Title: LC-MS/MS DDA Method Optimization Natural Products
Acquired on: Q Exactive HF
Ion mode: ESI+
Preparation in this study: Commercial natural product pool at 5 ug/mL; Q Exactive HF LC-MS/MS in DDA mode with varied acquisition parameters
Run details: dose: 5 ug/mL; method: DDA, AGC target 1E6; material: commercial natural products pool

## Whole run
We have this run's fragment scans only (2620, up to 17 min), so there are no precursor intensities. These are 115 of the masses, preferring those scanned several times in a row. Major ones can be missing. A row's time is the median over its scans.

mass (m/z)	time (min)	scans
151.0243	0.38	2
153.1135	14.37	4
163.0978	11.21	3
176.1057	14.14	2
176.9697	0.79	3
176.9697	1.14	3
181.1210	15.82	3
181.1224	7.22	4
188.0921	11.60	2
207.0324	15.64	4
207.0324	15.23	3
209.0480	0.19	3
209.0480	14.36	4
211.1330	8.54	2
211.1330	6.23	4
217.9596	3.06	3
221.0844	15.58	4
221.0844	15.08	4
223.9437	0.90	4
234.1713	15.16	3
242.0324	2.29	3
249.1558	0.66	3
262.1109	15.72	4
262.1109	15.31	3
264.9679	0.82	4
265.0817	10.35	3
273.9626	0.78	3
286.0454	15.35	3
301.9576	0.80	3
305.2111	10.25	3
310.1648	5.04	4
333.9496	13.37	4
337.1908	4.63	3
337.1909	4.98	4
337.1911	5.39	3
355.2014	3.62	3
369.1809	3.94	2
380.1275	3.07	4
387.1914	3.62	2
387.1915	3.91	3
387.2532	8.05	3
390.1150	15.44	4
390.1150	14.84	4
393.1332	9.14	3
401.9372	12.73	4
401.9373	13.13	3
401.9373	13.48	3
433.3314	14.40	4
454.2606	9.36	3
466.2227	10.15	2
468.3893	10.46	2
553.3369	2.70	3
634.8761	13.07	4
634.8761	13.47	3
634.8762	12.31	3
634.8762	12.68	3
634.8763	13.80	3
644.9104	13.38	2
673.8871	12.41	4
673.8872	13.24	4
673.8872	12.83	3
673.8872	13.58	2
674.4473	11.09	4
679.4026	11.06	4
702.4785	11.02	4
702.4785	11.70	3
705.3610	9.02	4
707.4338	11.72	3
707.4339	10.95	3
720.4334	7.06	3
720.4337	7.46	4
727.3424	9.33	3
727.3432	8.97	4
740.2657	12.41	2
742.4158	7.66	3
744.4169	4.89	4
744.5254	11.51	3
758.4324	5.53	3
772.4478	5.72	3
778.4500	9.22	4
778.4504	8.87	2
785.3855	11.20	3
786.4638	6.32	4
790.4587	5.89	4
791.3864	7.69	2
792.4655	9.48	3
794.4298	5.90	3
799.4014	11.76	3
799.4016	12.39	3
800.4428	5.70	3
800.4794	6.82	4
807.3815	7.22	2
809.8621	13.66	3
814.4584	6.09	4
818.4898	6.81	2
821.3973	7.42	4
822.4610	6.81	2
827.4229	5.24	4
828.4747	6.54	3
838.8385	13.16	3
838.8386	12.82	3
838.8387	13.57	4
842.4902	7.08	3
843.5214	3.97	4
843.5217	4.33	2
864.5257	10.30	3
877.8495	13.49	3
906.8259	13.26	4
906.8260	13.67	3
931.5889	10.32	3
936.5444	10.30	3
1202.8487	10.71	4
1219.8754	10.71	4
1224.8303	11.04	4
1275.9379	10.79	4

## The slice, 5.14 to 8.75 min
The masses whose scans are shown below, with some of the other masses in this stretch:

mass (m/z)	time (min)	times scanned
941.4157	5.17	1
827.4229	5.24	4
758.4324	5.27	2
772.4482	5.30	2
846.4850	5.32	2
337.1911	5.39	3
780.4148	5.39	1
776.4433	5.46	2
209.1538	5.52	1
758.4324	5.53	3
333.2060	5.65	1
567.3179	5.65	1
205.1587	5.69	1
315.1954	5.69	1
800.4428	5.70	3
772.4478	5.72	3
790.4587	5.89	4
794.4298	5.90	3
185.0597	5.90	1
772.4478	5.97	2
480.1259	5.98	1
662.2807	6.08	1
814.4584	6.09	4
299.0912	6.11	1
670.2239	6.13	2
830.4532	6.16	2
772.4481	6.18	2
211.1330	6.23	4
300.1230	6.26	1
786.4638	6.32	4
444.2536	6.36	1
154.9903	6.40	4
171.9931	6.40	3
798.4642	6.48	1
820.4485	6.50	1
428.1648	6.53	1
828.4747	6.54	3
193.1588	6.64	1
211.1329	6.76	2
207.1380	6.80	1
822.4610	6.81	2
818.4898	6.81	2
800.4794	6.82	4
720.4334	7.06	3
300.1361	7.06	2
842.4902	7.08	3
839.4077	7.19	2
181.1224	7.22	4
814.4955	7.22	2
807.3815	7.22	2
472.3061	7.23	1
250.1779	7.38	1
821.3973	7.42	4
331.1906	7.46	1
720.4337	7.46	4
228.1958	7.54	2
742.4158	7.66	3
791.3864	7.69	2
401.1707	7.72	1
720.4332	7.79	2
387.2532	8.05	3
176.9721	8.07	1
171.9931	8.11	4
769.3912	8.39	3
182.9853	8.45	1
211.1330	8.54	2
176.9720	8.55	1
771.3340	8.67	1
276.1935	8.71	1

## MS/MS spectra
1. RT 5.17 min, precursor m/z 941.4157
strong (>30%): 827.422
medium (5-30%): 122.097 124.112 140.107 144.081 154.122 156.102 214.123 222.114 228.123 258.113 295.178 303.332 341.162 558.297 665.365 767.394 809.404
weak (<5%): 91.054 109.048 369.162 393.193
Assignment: Fragments with one fitting formula: 156.102 C8H14NO2+, 144.081 C10H10N+, 140.107 C8H14NO+, 124.112 C8H14N+, 122.097 C8H12N+.

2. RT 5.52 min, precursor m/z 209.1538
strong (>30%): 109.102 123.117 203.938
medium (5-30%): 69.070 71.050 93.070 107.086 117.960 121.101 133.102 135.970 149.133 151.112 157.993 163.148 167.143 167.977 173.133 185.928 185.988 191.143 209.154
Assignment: Ion formula C13H21O2+; adduct and structure open. (p = 1.00).
Assigned peaks: 69.070 = C5H9+ loss of C8H12O2; 71.050 = C4H7O+ loss of C9H14O; 93.070 = C7H9+ loss of C6H12O2; 107.086 = C8H11+ loss of C5H10O2; 109.102 = C8H13+ loss of C5H8O2; 121.101 = C9H13+ loss of C4H8O2; 123.117 = C9H15+ loss of C4H6O2; 133.102 = C10H13+ loss of C3H8O2; 149.133 = C11H17+ loss of C2H4O2; 151.112 = C10H15O+ loss of C3H6O; 163.148 = C12H19+ loss of CH2O2; 167.143 = C11H19O+ loss of C2H2O; 173.133 = C13H17+ loss of 2 H2O; 191.143 = C13H19O+ loss of H2O; 209.154 = precursor

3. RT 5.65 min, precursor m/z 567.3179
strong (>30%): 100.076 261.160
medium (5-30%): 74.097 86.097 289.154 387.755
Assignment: Likely CC(C)CC(NC(=O)C(CCc1ccccc1)NC(=O)CN1CCOCC1)C(=O)NC(Cc1ccccc1)C(=O)O or a close isomer (C31H42N4O6, [M+H]+). (p = 0.72).
Assigned peaks: 74.097 = C4H12N+; 86.097 = C5H12N+; 100.076 = C5H10NO+; 261.160 = C15H21N2O2+; 289.154 = C16H21N2O3+

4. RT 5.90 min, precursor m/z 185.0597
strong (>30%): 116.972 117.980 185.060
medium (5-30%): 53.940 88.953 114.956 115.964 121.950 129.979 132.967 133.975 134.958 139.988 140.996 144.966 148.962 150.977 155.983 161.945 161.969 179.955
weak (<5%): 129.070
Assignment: Ion formula C12H9O2+; adduct and structure open. This scan alone may not settle the call. Some main peaks are unassigned, so the spectrum may be mixed.

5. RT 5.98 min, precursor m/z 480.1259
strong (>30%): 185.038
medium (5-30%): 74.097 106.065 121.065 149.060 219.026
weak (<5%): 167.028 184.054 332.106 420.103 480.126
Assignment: Fragments with one fitting formula: 121.065 C8H9O+, 106.065 C7H8N+. Formula candidates: C21H26N3O6S2+, score 0.31.

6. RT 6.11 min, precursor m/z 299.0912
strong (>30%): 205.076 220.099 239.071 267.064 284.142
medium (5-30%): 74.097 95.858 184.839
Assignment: Best ion formula, uncertain: C17H15O5+.

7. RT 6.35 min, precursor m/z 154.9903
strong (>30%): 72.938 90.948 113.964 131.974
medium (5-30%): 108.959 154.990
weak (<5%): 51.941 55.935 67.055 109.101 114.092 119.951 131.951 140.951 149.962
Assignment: Likely inorganic or metal-containing ion. (p = 0.80)

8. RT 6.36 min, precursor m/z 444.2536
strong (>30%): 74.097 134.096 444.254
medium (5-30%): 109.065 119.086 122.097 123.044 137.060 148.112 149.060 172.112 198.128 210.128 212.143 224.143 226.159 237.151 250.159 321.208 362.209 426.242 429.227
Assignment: Best ion formula, uncertain: C29H34NO3+. (p = 0.59).
Assigned peaks: 74.097 = C4H12N+; 109.065 = C7H9O+; 119.086 = C9H11+; 122.097 = C8H12N+; 123.044 = C7H7O2+; 134.096 = C9H12N+; 137.060 = C8H9O2+; 148.112 = C10H14N+; 149.060 = C9H9O2+; 172.112 = C12H14N+; 198.128 = C14H16N+; 210.128 = C15H16N+; 212.143 = C15H18N+; 224.143 = C16H18N+; 226.159 = C16H20N+; 237.151 = C17H19N+•; 250.159 = C18H20N+ loss of C11H14O3; 444.254 = precursor

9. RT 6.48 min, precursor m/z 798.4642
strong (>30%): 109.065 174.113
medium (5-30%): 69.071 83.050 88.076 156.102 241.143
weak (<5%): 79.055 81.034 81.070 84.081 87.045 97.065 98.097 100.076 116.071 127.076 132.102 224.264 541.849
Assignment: [M+H]+ of C41H67NO14; a weak lead is CCC(=O)OC1CC(=O)OC(C)CC=CC=CC(O)C(C)CC(CC=O)C(OC2OC(C)C(OC3CC(C)(O)C(OC(=O)CC)C(C)O3)C(N(C)C)C2O)C1C or something close to it. (p = 0.52).
Assigned peaks: 69.071 = C5H9+; 83.050 = C5H7O+; 88.076 = C4H10NO+; 98.097 = C6H12N+; 109.065 = C7H9O+; 116.071 = C5H10NO2+; 156.102 = C8H14NO2+; 174.113 = C8H16NO3+; 241.143 = C13H21O4+

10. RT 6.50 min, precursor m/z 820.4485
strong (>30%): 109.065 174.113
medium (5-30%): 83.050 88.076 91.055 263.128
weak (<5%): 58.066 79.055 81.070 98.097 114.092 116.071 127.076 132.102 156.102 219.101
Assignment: Appears at about the same time as scan 9, and the two masses fit one molecule, C41H67NO14, as [M+H]+ there and [M+Na]+ here. The ion is then C41H67NNaO14+.
Assigned peaks: 83.050 = C5H7O+; 88.076 = C4H10NO+; 91.055 = C7H7+; 98.097 = C6H12N+; 109.065 = C7H9O+; 116.071 = C5H10NO2+; 156.102 = C8H14NO2+; 174.113 = C8H16NO3+; 263.128 = C15H19O4+

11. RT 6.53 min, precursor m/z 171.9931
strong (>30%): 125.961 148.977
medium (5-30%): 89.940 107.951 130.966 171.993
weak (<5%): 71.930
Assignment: Likely inorganic or metal-containing ion. (p = 0.80)

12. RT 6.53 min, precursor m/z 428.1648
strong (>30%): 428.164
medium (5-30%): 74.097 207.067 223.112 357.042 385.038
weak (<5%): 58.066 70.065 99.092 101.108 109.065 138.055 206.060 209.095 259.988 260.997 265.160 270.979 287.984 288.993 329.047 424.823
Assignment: Fragments with one fitting formula: 138.055 C7H8NO2+, 109.065 C7H9O+, 101.108 C5H13N2+, 99.092 C5H11N2+, 74.097 C4H12N+, 70.065 C4H8N+.

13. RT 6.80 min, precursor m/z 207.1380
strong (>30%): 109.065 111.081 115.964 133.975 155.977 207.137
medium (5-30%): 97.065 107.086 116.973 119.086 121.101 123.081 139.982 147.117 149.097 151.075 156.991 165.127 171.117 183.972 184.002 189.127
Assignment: C13H19O2+; most likely C13H18O2 as [M+H]+. No structure assigned. (p = 0.91).
Assigned peaks: 97.065 = C6H9O+ loss of C7H10O; 107.086 = C8H11+ loss of C5H8O2; 109.065 = C7H9O+ loss of C6H10O; 111.081 = C7H11O+ loss of C6H8O; 119.086 = C9H11+ loss of C4H8O2; 121.101 = C9H13+ loss of C4H6O2; 123.081 = C8H11O+ loss of C5H8O; 147.117 = C11H15+ loss of C2H4O2; 149.097 = C10H13O+ loss of C3H6O; 151.075 = C9H11O2+ loss of C4H8; 165.127 = C11H17O+ loss of C2H2O; 171.117 = C13H15+ loss of 2 H2O; 189.127 = C13H17O+ loss of H2O; 207.137 = precursor
Ranked candidates for C13H18O2 [M+H]+: 12% 3,5,5-trimethyl-4-[(E)-3-oxobut-1-enyl]cyclohex-2-en-1-one, CC(=O)C=CC1C(C)=CC(=O)CC1(C)C; 10% 4-Oxo-b-ionone, CC(=O)C=CC1=C(C)C(=O)CCC1(C)C; 6% CC1=CCC2(O1)C(C)=CC(=O)CC2(C)C; 72% something else

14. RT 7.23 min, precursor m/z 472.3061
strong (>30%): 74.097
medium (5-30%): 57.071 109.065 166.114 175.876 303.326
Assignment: Fragments with one fitting formula: 109.065 C7H9O+, 74.097 C4H12N+. Formula candidates: C28H42NO5+, score 0.39.

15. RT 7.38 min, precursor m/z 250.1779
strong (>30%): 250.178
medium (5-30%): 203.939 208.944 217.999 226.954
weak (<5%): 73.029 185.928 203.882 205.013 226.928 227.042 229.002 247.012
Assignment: Likely inorganic or metal-containing ion. (p = 0.80)

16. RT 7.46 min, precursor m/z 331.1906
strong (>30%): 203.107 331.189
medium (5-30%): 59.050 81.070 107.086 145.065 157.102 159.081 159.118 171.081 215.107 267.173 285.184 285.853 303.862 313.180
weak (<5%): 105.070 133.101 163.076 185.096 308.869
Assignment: [M+H]+ of C20H26O4; best candidate, uncertain: 15-Hydroxy-7-oxodehydroabietic acid, CC(C)(O)c1ccc2c(c1)C(=O)CC1C(C)(C(=O)O)CCCC21C. (p = 0.52).
Assigned peaks: 59.050 = C3H7O+; 81.070 = C6H9+; 105.070 = C8H9+; 107.086 = C8H11+; 133.101 = C10H13+ loss of C10H14O4; 145.065 = C10H9O+ loss of C10H18O3; 157.102 = C12H13+ loss of C8H14O4; 159.081 = C11H11O+ loss of C9H16O3; 159.118 = C12H15+ loss of C8H12O4; 163.076 = C10H11O2+ loss of C10H16O2; 171.081 = C12H11O+ loss of C8H16O3; 185.096 = C13H13O+ loss of C7H14O3; 203.107 = C13H15O2+ loss of C7H12O2; 215.107 = C14H15O2+ loss of C6H12O2; 313.180 = C20H25O3+ loss of H2O; 331.189 = precursor
Ranked candidates for C20H26O4 [M+H]+: 52% 15-Hydroxy-7-oxodehydroabietic acid, CC(C)(O)c1ccc2c(c1)C(=O)CC1C(C)(C(=O)O)CCCC21C; 48% something else

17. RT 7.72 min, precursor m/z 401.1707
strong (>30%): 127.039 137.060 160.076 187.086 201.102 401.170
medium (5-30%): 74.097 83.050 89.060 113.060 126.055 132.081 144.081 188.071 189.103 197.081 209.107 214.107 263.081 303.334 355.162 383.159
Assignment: C21H25N2O6+; most likely C21H24N2O6 as [M+H]+. No structure assigned. (p = 0.88).
Assigned peaks: 74.097 = C4H12N+; 83.050 = C5H7O+; 113.060 = C6H9O2+; 126.055 = C6H8NO2+; 127.039 = C6H7O3+; 132.081 = C9H10N+; 137.060 = C8H9O2+; 144.081 = C10H10N+; 160.076 = C10H10NO+; 187.086 = C11H11N2O+; 188.071 = C11H10NO2+; 189.103 = C11H13N2O+; 197.081 = C10H13O4+; 201.102 = C12H13N2O+; 209.107 = C14H13N2+ loss of C7H12O6; 214.107 = C10H16NO4+ loss of C11H9NO2; 401.170 = precursor

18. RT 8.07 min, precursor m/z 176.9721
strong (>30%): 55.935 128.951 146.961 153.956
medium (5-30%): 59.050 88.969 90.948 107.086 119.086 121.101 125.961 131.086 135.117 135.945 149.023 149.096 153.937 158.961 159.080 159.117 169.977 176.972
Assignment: Likely inorganic or metal-containing ion. (p = 0.80)

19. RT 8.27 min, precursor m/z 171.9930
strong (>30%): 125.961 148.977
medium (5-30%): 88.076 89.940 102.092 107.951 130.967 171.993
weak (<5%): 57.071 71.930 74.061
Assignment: Likely inorganic or metal-containing ion. (p = 0.80)

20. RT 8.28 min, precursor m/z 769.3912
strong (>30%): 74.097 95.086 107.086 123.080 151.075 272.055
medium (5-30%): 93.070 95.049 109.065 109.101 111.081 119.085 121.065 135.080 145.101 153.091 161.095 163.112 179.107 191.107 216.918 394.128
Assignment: C41H57N2O12+; most likely C41H56N2O12 as [M+H]+. No structure assigned. (p = 0.86).
Assigned peaks: 74.097 = C4H12N+; 93.070 = C7H9+; 95.049 = C6H7O+; 95.086 = C7H11+; 107.086 = C8H11+; 109.065 = C7H9O+; 109.101 = C8H13+; 111.081 = C7H11O+; 119.085 = C9H11+; 121.065 = C8H9O+; 123.080 = C8H11O+; 135.080 = C9H11O+; 145.101 = C11H13+; 151.075 = C9H11O2+; 153.091 = C9H13O2+; 161.095 = C11H13O+; 163.112 = C11H15O+; 179.107 = C11H15O2+; 191.107 = C12H15O2+; 272.055 = C14H10NO5+
Ranked candidates for C41H56N2O12 [M+H]+: 29% CCN(CC)C(=O)COc1cc2c(O)c3c(O)c(C)c4c(c13)C(=O)C(C)(OC=CC(OC)C(C)C(O)C(C)C(O)C(C)C(O)C(C)C=CC=C(C)C(=O)N2)O4; 7% CCCNCc1c2c(O)c3c(O)c(C)c4c(c3c1O)C(=O)C(C)(OC=CC(OC)C(C)C(OC(C)=O)C(C)C(O)C(C)C(O)C(C)C=CC=C(C)C(=O)N2)O4; 64% something else

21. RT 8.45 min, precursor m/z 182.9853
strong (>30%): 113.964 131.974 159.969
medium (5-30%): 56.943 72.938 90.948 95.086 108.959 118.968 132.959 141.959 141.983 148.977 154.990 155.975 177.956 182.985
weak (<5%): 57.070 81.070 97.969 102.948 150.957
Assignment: Likely inorganic or metal-containing ion. (p = 0.80)

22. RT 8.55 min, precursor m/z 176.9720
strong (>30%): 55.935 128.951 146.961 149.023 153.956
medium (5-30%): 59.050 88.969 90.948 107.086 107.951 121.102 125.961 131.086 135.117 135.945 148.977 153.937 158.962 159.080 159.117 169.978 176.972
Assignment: Likely inorganic or metal-containing ion. (p = 0.80)

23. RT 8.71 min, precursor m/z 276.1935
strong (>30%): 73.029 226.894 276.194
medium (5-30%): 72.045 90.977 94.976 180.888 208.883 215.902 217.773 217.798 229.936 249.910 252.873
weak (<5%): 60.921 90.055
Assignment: Ion formula C15H27NNaO2+; adduct and structure open. This ion alone may not settle the call. Some main peaks are unassigned, so the spectrum may be mixed.

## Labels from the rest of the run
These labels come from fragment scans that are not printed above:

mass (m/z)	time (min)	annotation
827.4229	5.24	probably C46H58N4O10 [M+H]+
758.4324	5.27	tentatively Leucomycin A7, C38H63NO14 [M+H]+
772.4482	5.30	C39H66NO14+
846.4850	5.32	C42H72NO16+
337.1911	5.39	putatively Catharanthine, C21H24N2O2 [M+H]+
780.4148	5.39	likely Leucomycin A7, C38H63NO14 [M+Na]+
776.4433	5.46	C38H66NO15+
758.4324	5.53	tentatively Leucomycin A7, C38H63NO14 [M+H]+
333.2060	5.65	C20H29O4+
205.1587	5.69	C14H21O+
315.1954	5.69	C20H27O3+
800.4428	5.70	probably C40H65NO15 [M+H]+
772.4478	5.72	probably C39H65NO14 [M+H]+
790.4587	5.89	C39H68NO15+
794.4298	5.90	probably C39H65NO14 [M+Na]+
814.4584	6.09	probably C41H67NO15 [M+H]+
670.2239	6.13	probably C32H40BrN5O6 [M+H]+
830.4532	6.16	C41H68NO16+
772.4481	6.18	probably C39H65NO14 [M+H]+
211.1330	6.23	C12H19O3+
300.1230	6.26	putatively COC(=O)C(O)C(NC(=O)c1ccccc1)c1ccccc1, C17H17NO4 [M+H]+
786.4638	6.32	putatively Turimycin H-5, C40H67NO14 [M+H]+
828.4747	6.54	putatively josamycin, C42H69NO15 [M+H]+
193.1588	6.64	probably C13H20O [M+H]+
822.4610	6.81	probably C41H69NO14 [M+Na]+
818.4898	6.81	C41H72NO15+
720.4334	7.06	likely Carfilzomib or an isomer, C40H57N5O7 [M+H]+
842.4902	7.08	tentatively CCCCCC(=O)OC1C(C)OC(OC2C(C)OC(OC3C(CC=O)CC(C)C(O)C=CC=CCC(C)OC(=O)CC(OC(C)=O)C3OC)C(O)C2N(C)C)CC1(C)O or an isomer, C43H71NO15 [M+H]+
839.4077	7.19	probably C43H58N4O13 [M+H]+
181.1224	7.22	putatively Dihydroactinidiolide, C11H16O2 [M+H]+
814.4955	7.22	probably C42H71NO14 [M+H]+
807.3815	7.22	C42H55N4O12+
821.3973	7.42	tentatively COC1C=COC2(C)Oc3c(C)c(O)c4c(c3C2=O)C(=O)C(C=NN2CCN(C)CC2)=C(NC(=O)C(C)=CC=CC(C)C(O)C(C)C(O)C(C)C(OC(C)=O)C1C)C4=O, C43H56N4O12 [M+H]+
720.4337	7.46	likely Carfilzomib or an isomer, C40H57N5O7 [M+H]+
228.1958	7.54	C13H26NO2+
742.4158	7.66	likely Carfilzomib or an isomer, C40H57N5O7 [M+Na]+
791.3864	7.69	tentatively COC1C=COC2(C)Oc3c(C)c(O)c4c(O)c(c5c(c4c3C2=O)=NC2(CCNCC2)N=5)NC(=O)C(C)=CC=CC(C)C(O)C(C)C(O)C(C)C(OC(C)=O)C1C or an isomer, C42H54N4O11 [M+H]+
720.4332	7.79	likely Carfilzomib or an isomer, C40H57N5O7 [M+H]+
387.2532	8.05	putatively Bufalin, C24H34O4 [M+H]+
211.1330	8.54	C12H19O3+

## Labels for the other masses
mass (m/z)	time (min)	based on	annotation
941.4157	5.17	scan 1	unlabelled
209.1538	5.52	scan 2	C13H21O2+
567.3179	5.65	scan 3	likely CC(C)CC(NC(=O)C(CCc1ccccc1)NC(=O)CN1CCOCC1)C(=O)NC(Cc1ccccc1)C(=O)O or an isomer, C31H42N4O6 [M+H]+
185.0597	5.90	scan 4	probably C12H9O2+ (the spectrum may be mixed)
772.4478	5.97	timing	probably [M+H]+ of the molecule that gives 794.4298 (C39H65NO14)
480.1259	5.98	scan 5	unlabelled
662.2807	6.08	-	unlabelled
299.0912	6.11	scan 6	tentatively C17H15O5+
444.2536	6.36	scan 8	tentatively C29H34NO3+
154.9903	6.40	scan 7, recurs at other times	probably an inorganic or metal-containing ion (perhaps background, or a peak's tail)
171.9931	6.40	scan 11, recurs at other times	probably an inorganic or metal-containing ion (perhaps background, or a peak's tail)
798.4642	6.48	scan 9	tentatively CCC(=O)OC1CC(=O)OC(C)CC=CC=CC(O)C(C)CC(CC=O)C(OC2OC(C)C(OC3CC(C)(O)C(OC(=O)CC)C(C)O3)C(N(C)C)C2O)C1C or an isomer, C41H67NO14 [M+H]+
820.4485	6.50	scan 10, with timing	probably [M+Na]+ of the molecule that gives 798.4642 (C41H67NO14)
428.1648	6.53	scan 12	unlabelled
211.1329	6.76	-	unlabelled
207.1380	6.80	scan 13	probably C13H18O2 [M+H]+
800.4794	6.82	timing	probably [M+H]+ of the molecule that gives 822.4610 (C41H69NO14)
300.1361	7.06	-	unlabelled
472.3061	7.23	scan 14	unlabelled
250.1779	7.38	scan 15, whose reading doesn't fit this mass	unlabelled
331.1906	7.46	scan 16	tentatively 15-Hydroxy-7-oxodehydroabietic acid, C20H26O4 [M+H]+
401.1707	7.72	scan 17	probably C21H24N2O6 [M+H]+
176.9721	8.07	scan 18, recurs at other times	probably an inorganic or metal-containing ion (perhaps background, or a peak's tail)
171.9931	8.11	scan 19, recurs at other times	probably an inorganic or metal-containing ion (perhaps background, or a peak's tail)
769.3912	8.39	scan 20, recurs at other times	probably C41H56N2O12 [M+H]+ (perhaps background, or a peak's tail)
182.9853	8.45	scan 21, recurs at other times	probably an inorganic or metal-containing ion (perhaps background, or a peak's tail)
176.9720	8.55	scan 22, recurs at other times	probably an inorganic or metal-containing ion (perhaps background, or a peak's tail)
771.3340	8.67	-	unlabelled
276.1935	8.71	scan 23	probably C15H27NNaO2+ (the spectrum may be mixed)

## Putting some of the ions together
- At 5.90 min, 2 masses probably come from one molecule, C39H65NO14: 794.4298 [M+Na]+ and 772.4478 [M+H]+.
- At 6.48 min, 2 masses probably come from one molecule, tentatively CCC(=O)OC1CC(=O)OC(C)CC=CC=CC(O)C(C)CC(CC=O)C(OC2OC(C)C(OC3CC(C)(O)C(OC(=O)CC)C(C)O3)C(N(C)C)C2O)C1C or an isomer (C41H67NO14): 798.4642 [M+H]+ and 820.4485 [M+Na]+.
- At 6.81 min, 2 masses probably come from one molecule, C41H69NO14: 822.4610 [M+Na]+ and 800.4794 [M+H]+.